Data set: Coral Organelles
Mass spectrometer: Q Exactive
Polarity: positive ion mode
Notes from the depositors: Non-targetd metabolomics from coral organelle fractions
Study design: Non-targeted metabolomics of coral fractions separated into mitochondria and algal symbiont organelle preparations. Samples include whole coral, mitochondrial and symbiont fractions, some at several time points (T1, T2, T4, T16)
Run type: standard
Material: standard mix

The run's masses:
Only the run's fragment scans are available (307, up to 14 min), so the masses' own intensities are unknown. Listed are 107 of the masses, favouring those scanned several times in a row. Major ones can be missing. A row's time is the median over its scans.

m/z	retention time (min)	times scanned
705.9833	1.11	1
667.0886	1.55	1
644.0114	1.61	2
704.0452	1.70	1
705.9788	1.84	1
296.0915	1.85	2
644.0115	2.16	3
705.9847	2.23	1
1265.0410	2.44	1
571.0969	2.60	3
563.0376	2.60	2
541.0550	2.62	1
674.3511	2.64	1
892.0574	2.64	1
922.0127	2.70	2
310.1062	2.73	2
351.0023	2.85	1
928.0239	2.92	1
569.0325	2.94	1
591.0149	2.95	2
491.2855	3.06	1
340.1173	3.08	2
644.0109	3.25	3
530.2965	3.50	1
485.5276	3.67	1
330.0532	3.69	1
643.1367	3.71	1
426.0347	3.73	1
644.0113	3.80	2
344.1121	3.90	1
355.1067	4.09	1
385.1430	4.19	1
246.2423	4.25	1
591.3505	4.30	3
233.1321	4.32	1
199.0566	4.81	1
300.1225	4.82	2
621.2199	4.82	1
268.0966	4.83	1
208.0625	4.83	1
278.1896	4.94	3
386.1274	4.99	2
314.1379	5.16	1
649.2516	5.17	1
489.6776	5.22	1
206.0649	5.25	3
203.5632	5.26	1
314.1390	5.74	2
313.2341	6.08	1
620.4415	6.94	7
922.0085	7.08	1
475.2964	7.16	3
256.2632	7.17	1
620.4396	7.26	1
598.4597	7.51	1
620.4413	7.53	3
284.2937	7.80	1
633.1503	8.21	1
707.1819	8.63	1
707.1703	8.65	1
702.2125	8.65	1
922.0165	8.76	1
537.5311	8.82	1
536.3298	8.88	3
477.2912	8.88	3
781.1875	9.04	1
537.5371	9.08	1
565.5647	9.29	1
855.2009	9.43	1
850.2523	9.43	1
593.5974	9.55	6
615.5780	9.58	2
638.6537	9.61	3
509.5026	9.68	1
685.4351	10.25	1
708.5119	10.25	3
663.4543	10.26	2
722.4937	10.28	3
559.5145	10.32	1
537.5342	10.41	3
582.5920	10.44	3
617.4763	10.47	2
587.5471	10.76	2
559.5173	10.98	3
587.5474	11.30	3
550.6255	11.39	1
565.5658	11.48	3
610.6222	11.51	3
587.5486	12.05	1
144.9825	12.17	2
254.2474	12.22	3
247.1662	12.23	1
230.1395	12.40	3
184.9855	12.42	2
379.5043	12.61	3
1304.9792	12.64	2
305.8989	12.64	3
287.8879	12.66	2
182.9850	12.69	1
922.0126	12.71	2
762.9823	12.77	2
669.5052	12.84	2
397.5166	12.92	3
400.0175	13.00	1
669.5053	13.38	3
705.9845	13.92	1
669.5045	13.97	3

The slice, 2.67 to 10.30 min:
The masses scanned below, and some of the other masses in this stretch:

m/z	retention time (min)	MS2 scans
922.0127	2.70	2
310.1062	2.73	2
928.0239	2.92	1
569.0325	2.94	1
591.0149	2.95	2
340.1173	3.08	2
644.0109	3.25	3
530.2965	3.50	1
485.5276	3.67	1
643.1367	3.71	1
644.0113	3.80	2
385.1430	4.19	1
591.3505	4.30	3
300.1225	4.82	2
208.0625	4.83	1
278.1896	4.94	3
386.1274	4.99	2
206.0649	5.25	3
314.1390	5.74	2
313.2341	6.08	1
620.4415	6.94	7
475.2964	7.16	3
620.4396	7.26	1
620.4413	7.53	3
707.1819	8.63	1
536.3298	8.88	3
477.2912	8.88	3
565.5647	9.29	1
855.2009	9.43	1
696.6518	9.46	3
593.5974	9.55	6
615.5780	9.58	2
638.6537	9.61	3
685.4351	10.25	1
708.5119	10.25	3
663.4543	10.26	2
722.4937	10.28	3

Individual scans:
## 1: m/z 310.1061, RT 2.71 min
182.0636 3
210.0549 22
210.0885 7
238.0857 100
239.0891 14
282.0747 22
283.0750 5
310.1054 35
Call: Best ion formula, uncertain: C18H16NO4+. Estimated probability 0.58.
Peak formulas, by exact mass:
m/z 310.1054 C18H16NO4+ (precursor)
m/z 238.0857 C15H12NO2+ loss of C3H4O2
m/z 210.0549 C13H8NO2+ loss of C5H8O2

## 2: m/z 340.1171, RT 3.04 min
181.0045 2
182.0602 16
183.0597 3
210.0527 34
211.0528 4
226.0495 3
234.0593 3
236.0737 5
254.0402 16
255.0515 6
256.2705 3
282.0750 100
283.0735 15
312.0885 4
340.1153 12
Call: Best ion formula, uncertain: C19H18NO5+.

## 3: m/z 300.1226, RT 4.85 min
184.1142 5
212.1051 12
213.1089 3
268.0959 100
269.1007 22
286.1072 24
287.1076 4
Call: Ion C17H18NO4+, likely [M+H]+ of C17H17NO4; structure open.

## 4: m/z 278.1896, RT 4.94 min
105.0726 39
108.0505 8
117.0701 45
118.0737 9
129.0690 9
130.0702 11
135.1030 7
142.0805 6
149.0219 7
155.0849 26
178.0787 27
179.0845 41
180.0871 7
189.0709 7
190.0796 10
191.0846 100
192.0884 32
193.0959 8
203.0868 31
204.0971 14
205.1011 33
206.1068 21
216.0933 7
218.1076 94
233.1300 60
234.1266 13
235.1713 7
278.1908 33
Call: Composition C20H24N+; not identified further. This scan alone may not settle the call.

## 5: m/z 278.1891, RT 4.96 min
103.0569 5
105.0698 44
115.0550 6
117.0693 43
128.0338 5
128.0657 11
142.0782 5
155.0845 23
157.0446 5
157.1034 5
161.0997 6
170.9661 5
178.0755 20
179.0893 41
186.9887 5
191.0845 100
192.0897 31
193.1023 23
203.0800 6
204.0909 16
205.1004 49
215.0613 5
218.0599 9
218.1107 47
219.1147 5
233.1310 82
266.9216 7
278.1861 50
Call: Losses from the precursor: C2H7N to 233.1310. Fragments with one fitting formula: 105.0698 C8H9+.

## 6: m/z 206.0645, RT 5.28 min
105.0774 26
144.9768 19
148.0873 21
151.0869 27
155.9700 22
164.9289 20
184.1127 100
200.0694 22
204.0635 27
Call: Fragments with one fitting formula: 151.0869 C8H11N2O+.

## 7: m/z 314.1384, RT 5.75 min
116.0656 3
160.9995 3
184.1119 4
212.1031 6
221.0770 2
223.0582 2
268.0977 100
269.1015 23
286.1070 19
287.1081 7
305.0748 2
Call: [M+H]+ of C18H19NO4, probably Coumarin 314, CCOC(=O)c1cc2cc3c4c(c2oc1=O)CCCN4CCC3. Estimated probability 0.82. Likely class: Coumarins and derivatives. This scan alone may not settle the call.
Peak formulas, by exact mass:
m/z 286.1070 C16H16NO4+ loss of C2H4
m/z 268.0977 C16H14NO3+ loss of C2H6O
Ranked candidates for C18H19NO4 [M+H]+:
0.82 Coumarin 314, CCOC(=O)c1cc2cc3c4c(c2oc1=O)CCCN4CCC3
0.18 other

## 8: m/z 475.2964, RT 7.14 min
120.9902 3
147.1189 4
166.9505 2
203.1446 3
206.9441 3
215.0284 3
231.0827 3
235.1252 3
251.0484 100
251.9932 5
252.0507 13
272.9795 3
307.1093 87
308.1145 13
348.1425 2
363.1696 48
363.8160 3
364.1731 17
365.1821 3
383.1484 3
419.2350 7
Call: Composition C28H44O4P+; not identified further. This scan alone may not settle the call.

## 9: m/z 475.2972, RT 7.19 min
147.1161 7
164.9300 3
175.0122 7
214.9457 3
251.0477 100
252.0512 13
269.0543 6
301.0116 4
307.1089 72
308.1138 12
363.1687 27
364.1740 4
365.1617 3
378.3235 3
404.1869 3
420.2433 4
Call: Tentatively bis(2,4-ditert-butylphenyl) hydrogen phosphate, CC(C)(C)c1ccc(OP(=O)(O)Oc2ccc(C(C)(C)C)cc2C(C)(C)C)c(C(C)(C)C)c1 (C28H43O4P, [M+H]+). Estimated probability 0.54. Likely class: Organic phosphoric acids and derivatives. This scan alone may not settle the call.
Peak formulas, by exact mass:
m/z 307.1089 C16H20O4P+ loss of C12H24
m/z 251.0477 C12H12O4P+
m/z 147.1161 C11H15+
Ranked candidates for C28H43O4P [M+H]+:
0.54 bis(2,4-ditert-butylphenyl) hydrogen phosphate, CC(C)(C)c1ccc(OP(=O)(O)Oc2ccc(C(C)(C)C)cc2C(C)(C)C)c(C(C)(C)C)c1
0.46 other

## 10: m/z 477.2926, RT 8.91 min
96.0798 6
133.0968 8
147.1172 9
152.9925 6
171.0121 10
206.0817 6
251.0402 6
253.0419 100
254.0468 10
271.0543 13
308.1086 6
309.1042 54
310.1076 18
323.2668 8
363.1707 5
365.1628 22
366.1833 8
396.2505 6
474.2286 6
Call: Fragments with one fitting formula: 147.1172 C11H15+, 133.0968 C5H13N2O2+.

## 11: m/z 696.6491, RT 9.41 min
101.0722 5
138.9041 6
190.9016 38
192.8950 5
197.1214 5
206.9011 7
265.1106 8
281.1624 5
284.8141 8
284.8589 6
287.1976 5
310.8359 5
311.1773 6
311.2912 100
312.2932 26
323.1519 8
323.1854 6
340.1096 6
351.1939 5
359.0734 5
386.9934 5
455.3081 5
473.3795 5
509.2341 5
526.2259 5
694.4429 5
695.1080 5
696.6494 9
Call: Best ion formula, uncertain: C43H86NO5+. This scan alone may not settle the call. Much of the strong signal is not assigned to this ion.

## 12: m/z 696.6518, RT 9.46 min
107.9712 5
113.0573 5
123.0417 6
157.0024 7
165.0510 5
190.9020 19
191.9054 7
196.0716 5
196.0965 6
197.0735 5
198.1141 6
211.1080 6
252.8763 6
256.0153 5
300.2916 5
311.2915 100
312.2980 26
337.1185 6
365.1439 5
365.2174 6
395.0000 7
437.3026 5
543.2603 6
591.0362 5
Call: Best ion formula, uncertain: C43H86NO5+.

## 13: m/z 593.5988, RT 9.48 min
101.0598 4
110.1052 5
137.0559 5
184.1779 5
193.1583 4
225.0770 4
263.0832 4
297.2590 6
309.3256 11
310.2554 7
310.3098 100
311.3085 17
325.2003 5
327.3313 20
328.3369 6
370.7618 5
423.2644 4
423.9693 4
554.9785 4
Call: Best ion formula, uncertain: C38H77N2O2+. This scan alone may not settle the call. Estimated probability 0.70.
Peak formulas, by exact mass:
m/z 310.3098 C20H40NO+
m/z 309.3256 C20H41N2+
m/z 297.2590 C22H33+
m/z 193.1583 C13H21O+
m/z 101.0598 C5H9O2+
Ranked candidates for C38H76N2O2 [M+H]+:
0.32 CCCCCCCCCCCCCCCCCC(=O)NCCNC(=O)CCCCCCCCCCCCCCCCC
0.03 CC(C)CCCCCCCCCCCCCCC(=O)NCCNC(=O)CCCCCCCCCCCCCCC(C)C
0.65 other

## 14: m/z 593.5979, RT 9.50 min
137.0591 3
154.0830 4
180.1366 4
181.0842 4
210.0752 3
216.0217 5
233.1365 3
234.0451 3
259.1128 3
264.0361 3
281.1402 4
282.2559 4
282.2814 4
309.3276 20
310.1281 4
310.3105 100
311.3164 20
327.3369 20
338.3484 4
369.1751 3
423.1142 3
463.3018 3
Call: Likely CCCCCCCCCCCCCCCCCC(=O)NCCNC(=O)CCCCCCCCCCCCCCCCC or a close isomer (C38H76N2O2, [M+H]+). Estimated probability 0.73. Likely class: Fatty Acyls.
Peak formulas, by exact mass:
m/z 327.3369 C20H43N2O+
m/z 310.3105 C20H40NO+
m/z 309.3276 C20H41N2+

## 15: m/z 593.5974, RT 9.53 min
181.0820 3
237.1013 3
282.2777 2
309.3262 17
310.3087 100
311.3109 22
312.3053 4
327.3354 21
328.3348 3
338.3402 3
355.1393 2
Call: Best ion formula, uncertain: C38H77N2O2+. This scan alone may not settle the call.

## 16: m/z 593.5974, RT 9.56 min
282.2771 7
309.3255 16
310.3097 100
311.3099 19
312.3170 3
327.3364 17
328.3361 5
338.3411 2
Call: Likely CCCCCCCCCCCCCCCCCC(=O)NCCNC(=O)CCCCCCCCCCCCCCCCC or a close isomer (C38H76N2O2, [M+H]+). Estimated probability 0.75. Likely class: Fatty Acyls.
Peak formulas, by exact mass:
m/z 327.3364 C20H43N2O+
m/z 310.3097 C20H40NO+
m/z 309.3255 C20H41N2+

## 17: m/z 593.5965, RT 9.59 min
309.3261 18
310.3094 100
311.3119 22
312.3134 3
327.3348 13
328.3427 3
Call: Composition C38H77N2O2+; not identified further.

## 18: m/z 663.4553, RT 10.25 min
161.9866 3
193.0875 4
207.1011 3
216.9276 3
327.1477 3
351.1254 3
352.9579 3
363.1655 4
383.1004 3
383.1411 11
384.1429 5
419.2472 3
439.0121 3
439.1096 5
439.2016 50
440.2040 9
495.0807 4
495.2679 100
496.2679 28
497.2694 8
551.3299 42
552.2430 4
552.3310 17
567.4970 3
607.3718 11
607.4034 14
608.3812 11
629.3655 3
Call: [M+H]+ of C42H63O4P, probably Tris(2,4-di-tert-butylphenyl)phosphate, CC(C)(C)c1ccc(OP(=O)(Oc2ccc(C(C)(C)C)cc2C(C)(C)C)Oc2ccc(C(C)(C)C)cc2C(C)(C)C)c(C(C)(C)C)c1. Estimated probability 0.80. Likely class: Organic phosphoric acids and derivatives.
Peak formulas, by exact mass:
m/z 551.3299 C34H48O4P+ loss of C8H16
m/z 495.2679 C30H40O4P+ loss of C12H24
m/z 383.1411 C22H24O4P+
Ranked candidates for C42H63O4P [M+H]+:
0.80 Tris(2,4-di-tert-butylphenyl)phosphate, CC(C)(C)c1ccc(OP(=O)(Oc2ccc(C(C)(C)C)cc2C(C)(C)C)Oc2ccc(C(C)(C)C)cc2C(C)(C)C)c(C(C)(C)C)c1
0.20 other

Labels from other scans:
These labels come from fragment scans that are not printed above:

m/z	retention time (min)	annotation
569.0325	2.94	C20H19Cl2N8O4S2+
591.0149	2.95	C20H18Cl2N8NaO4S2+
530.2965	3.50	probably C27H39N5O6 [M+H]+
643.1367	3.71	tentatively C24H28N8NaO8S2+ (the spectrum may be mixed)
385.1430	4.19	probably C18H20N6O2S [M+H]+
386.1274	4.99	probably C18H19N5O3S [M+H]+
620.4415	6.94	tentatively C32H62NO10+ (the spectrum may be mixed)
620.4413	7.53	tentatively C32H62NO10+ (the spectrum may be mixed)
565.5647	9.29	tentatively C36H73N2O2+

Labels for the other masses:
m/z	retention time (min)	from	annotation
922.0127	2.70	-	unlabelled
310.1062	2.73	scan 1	tentatively C18H16NO4+
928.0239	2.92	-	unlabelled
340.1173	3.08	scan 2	tentatively C19H18NO5+
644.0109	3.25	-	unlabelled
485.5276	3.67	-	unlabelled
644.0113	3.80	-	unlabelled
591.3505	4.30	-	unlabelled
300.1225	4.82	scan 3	probably C17H17NO4 [M+H]+
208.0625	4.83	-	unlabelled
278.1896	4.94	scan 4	probably C20H24N+
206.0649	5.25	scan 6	unlabelled
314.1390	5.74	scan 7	likely Coumarin 314, C18H19NO4 [M+H]+, usually a lab contaminant
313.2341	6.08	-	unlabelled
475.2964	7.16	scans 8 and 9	tentatively bis(2,4-ditert-butylphenyl) hydrogen phosphate, C28H43O4P [M+H]+, usually a lab contaminant
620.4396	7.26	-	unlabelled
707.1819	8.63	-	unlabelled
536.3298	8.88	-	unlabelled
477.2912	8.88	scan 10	unlabelled
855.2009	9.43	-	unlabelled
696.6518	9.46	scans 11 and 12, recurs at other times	tentatively C43H86NO5+ (the spectrum may be mixed) (perhaps background, or a peak's tail)
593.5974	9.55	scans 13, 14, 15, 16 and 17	likely CCCCCCCCCCCCCCCCCC(=O)NCCNC(=O)CCCCCCCCCCCCCCCCC or an isomer, C38H76N2O2 [M+H]+, usually a lab contaminant
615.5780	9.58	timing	probably [M+Na]+ of the molecule that gives 593.5974 (C38H76N2O2), usually a lab contaminant
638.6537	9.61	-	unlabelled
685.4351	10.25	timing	probably [M+Na]+ of the molecule that gives 663.4543 (likely Tris(2,4-di-tert-butylphenyl)phosphate), usually a lab contaminant
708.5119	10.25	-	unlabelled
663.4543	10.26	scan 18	likely Tris(2,4-di-tert-butylphenyl)phosphate, C42H63O4P [M+H]+, usually a lab contaminant
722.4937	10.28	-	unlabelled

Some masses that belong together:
- At 9.55 min, 2 masses probably come from one molecule, likely CCCCCCCCCCCCCCCCCC(=O)NCCNC(=O)CCCCCCCCCCCCCCCCC or an isomer (C38H76N2O2), usually a lab contaminant: 593.5974 [M+H]+ and 615.5780 [M+Na]+.
- At 10.26 min, 2 masses probably come from one molecule, likely Tris(2,4-di-tert-butylphenyl)phosphate (C42H63O4P), usually a lab contaminant: 663.4543 [M+H]+ and 685.4351 [M+Na]+.